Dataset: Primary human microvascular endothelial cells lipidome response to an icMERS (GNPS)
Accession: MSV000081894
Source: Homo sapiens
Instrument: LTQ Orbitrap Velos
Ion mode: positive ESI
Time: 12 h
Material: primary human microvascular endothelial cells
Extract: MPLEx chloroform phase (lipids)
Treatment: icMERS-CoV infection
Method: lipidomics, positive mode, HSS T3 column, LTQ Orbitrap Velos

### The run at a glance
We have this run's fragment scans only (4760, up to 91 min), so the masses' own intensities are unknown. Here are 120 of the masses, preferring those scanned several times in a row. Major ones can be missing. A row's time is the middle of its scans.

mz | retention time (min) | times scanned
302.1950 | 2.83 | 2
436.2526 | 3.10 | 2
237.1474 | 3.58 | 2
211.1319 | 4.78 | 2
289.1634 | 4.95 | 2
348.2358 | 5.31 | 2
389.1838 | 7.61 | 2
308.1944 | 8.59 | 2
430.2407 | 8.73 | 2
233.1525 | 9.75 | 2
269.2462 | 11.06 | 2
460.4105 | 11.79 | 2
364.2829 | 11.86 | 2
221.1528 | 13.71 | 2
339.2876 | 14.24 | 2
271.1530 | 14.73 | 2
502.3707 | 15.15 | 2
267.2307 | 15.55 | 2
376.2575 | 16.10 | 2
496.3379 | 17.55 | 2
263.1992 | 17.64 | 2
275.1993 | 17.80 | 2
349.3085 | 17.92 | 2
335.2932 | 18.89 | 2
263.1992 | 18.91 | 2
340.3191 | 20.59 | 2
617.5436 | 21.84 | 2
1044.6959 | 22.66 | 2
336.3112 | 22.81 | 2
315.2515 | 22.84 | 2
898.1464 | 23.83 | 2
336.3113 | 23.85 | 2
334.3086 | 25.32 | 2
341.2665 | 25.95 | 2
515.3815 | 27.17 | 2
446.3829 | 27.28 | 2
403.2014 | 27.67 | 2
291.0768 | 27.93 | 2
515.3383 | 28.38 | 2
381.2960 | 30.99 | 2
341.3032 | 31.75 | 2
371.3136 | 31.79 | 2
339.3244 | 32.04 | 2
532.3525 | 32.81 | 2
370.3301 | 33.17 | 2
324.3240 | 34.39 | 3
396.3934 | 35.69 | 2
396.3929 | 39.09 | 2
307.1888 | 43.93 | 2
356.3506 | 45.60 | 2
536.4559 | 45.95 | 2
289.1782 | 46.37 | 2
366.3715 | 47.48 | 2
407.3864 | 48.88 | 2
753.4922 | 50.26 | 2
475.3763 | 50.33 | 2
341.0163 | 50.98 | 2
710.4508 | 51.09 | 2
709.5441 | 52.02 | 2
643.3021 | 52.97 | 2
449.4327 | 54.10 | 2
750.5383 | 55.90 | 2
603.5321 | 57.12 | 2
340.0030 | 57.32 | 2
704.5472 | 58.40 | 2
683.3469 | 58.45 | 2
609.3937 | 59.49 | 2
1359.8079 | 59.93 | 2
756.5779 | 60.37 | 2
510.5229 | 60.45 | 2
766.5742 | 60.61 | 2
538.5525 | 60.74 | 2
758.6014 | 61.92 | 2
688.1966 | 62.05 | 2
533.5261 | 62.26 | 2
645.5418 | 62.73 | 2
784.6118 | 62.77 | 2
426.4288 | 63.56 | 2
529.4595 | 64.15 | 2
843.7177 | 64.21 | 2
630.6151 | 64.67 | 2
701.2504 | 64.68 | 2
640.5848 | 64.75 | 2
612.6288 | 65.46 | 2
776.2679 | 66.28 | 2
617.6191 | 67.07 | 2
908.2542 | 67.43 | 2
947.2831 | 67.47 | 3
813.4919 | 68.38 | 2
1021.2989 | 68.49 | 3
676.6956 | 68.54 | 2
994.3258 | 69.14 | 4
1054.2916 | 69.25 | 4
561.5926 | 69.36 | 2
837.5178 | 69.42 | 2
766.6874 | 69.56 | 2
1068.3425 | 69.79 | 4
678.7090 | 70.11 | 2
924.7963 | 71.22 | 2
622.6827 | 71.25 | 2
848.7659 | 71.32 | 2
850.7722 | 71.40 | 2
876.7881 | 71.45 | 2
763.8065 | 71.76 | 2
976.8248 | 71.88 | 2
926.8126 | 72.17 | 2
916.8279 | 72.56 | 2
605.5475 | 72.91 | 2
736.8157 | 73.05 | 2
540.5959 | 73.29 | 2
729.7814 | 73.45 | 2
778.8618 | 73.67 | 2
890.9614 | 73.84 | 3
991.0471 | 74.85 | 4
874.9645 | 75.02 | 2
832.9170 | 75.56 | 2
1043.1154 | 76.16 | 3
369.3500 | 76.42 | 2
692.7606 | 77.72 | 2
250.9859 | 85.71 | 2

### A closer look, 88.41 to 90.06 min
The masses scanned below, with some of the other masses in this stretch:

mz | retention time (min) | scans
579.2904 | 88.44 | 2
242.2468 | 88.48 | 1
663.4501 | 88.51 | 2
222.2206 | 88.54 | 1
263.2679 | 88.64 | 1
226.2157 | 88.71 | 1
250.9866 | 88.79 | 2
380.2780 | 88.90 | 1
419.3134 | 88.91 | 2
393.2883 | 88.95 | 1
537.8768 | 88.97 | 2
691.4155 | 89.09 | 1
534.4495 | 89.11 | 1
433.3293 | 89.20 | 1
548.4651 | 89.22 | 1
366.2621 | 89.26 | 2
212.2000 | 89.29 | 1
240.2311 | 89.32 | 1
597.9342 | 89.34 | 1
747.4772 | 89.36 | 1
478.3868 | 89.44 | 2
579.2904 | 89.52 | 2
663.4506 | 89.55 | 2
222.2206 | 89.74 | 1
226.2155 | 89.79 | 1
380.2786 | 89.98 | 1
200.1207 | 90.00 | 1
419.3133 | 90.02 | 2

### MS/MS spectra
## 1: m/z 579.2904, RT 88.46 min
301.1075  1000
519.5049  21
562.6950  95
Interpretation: Tentative composition C32H44NaO8+. (p = 0.81).
Fragment ions: 301.1075: C17H17O5+

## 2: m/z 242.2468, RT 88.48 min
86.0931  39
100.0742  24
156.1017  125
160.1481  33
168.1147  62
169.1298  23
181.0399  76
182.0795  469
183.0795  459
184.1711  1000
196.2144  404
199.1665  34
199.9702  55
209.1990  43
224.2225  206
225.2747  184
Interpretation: Tentative composition C15H32NO+. This scan alone may not settle the call.

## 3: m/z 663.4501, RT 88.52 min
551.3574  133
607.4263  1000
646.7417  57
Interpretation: [M+H]+ of C42H63O4P, probably Tris(2,4-di-tert-butylphenyl)phosphate, CC(C)(C)c1ccc(OP(=O)(Oc2ccc(C(C)(C)C)cc2C(C)(C)C)Oc2ccc(C(C)(C)C)cc2C(C)(C)C)c(C(C)(C)C)c1. This scan alone may not settle the call. (p = 0.74).
Fragment ions: 607.4263: C39H60O3P+
Candidates for C42H63O4P [M+H]+, with the chance of each: Tris(2,4-di-tert-butylphenyl)phosphate, CC(C)(C)c1ccc(OP(=O)(Oc2ccc(C(C)(C)C)cc2C(C)(C)C)Oc2ccc(C(C)(C)C)cc2C(C)(C)C)c(C(C)(C)C)c1 (74%); tris(3,5-ditert-butylphenyl) phosphate, CC(C)(C)c1cc(OP(=O)(Oc2cc(C(C)(C)C)cc(C(C)(C)C)c2)Oc2cc(C(C)(C)C)cc(C(C)(C)C)c2)cc(C(C)(C)C)c1 (4%); other (22%)

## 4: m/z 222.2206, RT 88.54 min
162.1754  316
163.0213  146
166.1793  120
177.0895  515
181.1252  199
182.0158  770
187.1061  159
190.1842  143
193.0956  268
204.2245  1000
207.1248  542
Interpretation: Tentative composition C15H28N+. Another ion of the same compound would help confirm this. Much of the strong signal is not assigned to this ion.

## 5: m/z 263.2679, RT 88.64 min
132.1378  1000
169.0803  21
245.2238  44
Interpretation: Tentative composition C14H35N2O2+. This scan alone may not settle the call. (p = 0.69).
Fragment ions: 132.1378: C7H18NO+

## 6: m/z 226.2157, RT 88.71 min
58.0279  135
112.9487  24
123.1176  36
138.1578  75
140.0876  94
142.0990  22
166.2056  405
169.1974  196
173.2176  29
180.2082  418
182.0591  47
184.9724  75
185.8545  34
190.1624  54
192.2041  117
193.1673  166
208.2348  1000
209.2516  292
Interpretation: Tentative composition C14H28NO+. This scan alone may not settle the call. Much of the strong signal is not assigned to this ion.

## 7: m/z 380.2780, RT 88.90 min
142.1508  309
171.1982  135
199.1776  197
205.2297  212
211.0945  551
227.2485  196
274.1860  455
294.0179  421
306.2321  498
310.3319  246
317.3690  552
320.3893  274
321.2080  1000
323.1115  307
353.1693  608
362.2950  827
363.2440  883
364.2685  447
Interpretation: Tentative composition C22H38NO4+.

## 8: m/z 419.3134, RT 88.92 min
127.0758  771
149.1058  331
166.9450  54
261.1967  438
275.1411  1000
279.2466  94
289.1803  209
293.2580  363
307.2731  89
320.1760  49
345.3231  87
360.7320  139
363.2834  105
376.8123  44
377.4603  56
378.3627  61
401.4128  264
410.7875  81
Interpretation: Tentative composition C26H43O4+. This scan alone may not settle the call. Much of the strong signal is not assigned to this ion.

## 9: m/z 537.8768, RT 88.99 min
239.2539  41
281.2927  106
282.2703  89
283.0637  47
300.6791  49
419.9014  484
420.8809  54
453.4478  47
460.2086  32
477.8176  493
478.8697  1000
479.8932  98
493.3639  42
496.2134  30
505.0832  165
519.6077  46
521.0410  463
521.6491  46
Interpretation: Likely inorganic or metal-containing ion. This scan alone may not settle the call. (p = 0.78)

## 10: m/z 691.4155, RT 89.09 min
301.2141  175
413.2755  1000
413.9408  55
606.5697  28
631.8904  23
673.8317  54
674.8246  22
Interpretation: Tentative composition C40H60NaO8+. This scan alone may not settle the call. Much of the strong signal is not assigned to this ion.

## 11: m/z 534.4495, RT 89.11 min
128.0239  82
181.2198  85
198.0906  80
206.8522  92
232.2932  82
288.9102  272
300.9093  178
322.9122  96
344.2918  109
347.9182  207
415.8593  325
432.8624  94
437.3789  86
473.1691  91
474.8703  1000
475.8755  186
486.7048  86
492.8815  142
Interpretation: Tentative composition C33H60NO4+. This scan alone may not settle the call.

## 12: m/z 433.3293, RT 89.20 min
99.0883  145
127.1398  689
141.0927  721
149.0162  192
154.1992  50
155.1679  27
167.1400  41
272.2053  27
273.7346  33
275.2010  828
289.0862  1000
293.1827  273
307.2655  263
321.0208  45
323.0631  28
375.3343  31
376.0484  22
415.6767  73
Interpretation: Tentative composition C27H45O4+. Much of the strong signal is not assigned to this ion.

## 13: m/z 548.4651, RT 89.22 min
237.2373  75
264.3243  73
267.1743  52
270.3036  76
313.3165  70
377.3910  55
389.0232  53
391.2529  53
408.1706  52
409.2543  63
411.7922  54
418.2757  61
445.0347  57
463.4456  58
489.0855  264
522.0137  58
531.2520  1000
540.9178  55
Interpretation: Tentative composition C34H62NO4+. This scan alone may not settle the call.

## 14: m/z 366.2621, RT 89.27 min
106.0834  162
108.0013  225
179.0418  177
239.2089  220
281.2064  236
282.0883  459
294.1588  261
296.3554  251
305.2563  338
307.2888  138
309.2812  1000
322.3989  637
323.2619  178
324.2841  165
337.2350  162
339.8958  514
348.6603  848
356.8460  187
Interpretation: Tentative composition C21H36NO4+. This scan alone may not settle the call.

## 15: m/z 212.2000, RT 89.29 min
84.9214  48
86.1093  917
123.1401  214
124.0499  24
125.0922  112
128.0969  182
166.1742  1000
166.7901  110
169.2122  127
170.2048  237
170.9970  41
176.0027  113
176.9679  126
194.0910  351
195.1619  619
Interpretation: Tentative composition C13H26NO+.

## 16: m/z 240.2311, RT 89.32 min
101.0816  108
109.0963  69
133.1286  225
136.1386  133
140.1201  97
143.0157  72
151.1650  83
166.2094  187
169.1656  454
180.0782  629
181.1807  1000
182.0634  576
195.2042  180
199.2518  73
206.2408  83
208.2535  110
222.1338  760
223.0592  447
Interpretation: Tentative composition C15H30NO+.

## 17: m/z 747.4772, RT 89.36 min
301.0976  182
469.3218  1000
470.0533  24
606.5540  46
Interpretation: Tentative composition C44H68NaO8+. This scan alone may not settle the call. Much of the strong signal is not assigned to this ion.

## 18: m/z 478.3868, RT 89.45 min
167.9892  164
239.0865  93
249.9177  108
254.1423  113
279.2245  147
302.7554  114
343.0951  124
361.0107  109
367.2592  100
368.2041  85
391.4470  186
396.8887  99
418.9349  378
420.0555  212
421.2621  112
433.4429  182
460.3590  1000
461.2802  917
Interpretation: Tentative composition C29H52NO4+. This scan alone may not settle the call. Much of the strong signal is not assigned to this ion.

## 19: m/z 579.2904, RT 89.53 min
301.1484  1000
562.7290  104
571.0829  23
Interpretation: Tentative composition C32H44NaO8+. This scan alone may not settle the call. Much of the strong signal is not assigned to this ion.

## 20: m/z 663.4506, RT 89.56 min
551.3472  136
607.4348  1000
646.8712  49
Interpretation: Composition C42H64O4P+; not identified further. This scan alone may not settle the call. Much of the strong signal is not assigned to this ion.

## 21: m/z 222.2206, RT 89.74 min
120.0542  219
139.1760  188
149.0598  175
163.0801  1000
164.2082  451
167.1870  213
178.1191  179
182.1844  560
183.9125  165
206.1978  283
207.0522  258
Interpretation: Tentative composition C15H28N+. Another ion of the same compound would help confirm this.

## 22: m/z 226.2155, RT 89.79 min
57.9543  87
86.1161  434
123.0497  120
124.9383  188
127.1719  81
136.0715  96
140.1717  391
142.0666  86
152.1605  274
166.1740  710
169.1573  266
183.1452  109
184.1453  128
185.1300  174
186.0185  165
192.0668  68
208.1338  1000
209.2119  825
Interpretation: Tentative composition C14H28NO+. Another ion of the same compound would help confirm this. Much of the strong signal is not assigned to this ion.

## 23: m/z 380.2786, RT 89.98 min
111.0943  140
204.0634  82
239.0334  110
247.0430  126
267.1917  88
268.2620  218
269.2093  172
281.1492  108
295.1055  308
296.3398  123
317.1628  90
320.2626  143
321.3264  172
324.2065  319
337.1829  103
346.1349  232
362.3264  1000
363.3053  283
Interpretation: Tentative composition C22H38NO4+. Much of the strong signal is not assigned to this ion.

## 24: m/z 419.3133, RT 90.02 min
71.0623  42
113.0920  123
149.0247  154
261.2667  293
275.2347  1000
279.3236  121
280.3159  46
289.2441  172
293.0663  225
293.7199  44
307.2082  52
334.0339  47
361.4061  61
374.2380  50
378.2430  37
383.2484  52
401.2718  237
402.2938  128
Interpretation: Tentative composition C26H43O4+.

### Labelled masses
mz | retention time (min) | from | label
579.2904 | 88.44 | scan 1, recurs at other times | tentatively C32H44NaO8+ (perhaps background, or a peak's tail)
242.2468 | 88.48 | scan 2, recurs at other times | tentatively C15H32NO+ (perhaps background, or a peak's tail)
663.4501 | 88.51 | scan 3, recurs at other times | likely Tris(2,4-di-tert-butylphenyl)phosphate, C42H63O4P [M+H]+, usually a lab contaminant (perhaps background, or a peak's tail)
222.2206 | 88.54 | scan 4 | tentatively C15H28N+ (the spectrum may be mixed)
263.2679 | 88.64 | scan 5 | tentatively C14H35N2O2+
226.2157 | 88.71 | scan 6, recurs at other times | tentatively C14H28NO+ (the spectrum may be mixed) (perhaps background, or a peak's tail)
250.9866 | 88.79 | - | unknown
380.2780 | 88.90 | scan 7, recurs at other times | tentatively C22H38NO4+ (perhaps background, or a peak's tail)
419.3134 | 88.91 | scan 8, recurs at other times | tentatively C26H43O4+ (the spectrum may be mixed) (perhaps background, or a peak's tail)
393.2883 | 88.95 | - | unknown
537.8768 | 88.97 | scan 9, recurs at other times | probably an inorganic or metal-containing ion (perhaps background, or a peak's tail)
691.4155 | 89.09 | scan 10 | tentatively C40H60NaO8+ (the spectrum may be mixed)
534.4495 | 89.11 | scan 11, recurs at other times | tentatively C33H60NO4+ (perhaps background, or a peak's tail)
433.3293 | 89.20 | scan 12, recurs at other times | tentatively C27H45O4+ (the spectrum may be mixed) (perhaps background, or a peak's tail)
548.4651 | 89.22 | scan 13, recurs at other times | tentatively C34H62NO4+ (perhaps background, or a peak's tail)
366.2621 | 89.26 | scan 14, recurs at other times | tentatively C21H36NO4+ (perhaps background, or a peak's tail)
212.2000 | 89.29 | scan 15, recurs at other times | tentatively C13H26NO+ (perhaps background, or a peak's tail)
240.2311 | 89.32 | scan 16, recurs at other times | tentatively C15H30NO+ (perhaps background, or a peak's tail)
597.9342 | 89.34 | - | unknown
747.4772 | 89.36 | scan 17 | tentatively C44H68NaO8+ (the spectrum may be mixed)
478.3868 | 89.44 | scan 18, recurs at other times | tentatively C29H52NO4+ (the spectrum may be mixed) (perhaps background, or a peak's tail)
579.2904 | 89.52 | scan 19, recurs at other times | tentatively C32H44NaO8+ (the spectrum may be mixed) (perhaps background, or a peak's tail)
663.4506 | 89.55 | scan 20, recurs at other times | probably C42H64O4P+ (the spectrum may be mixed) (perhaps background, or a peak's tail)
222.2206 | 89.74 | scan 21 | tentatively C15H28N+
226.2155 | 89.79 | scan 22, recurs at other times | tentatively C14H28NO+ (the spectrum may be mixed) (perhaps background, or a peak's tail)
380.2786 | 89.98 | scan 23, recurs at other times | tentatively C22H38NO4+ (the spectrum may be mixed) (perhaps background, or a peak's tail)
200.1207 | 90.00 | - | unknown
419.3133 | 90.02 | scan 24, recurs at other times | tentatively C26H43O4+ (perhaps background, or a peak's tail)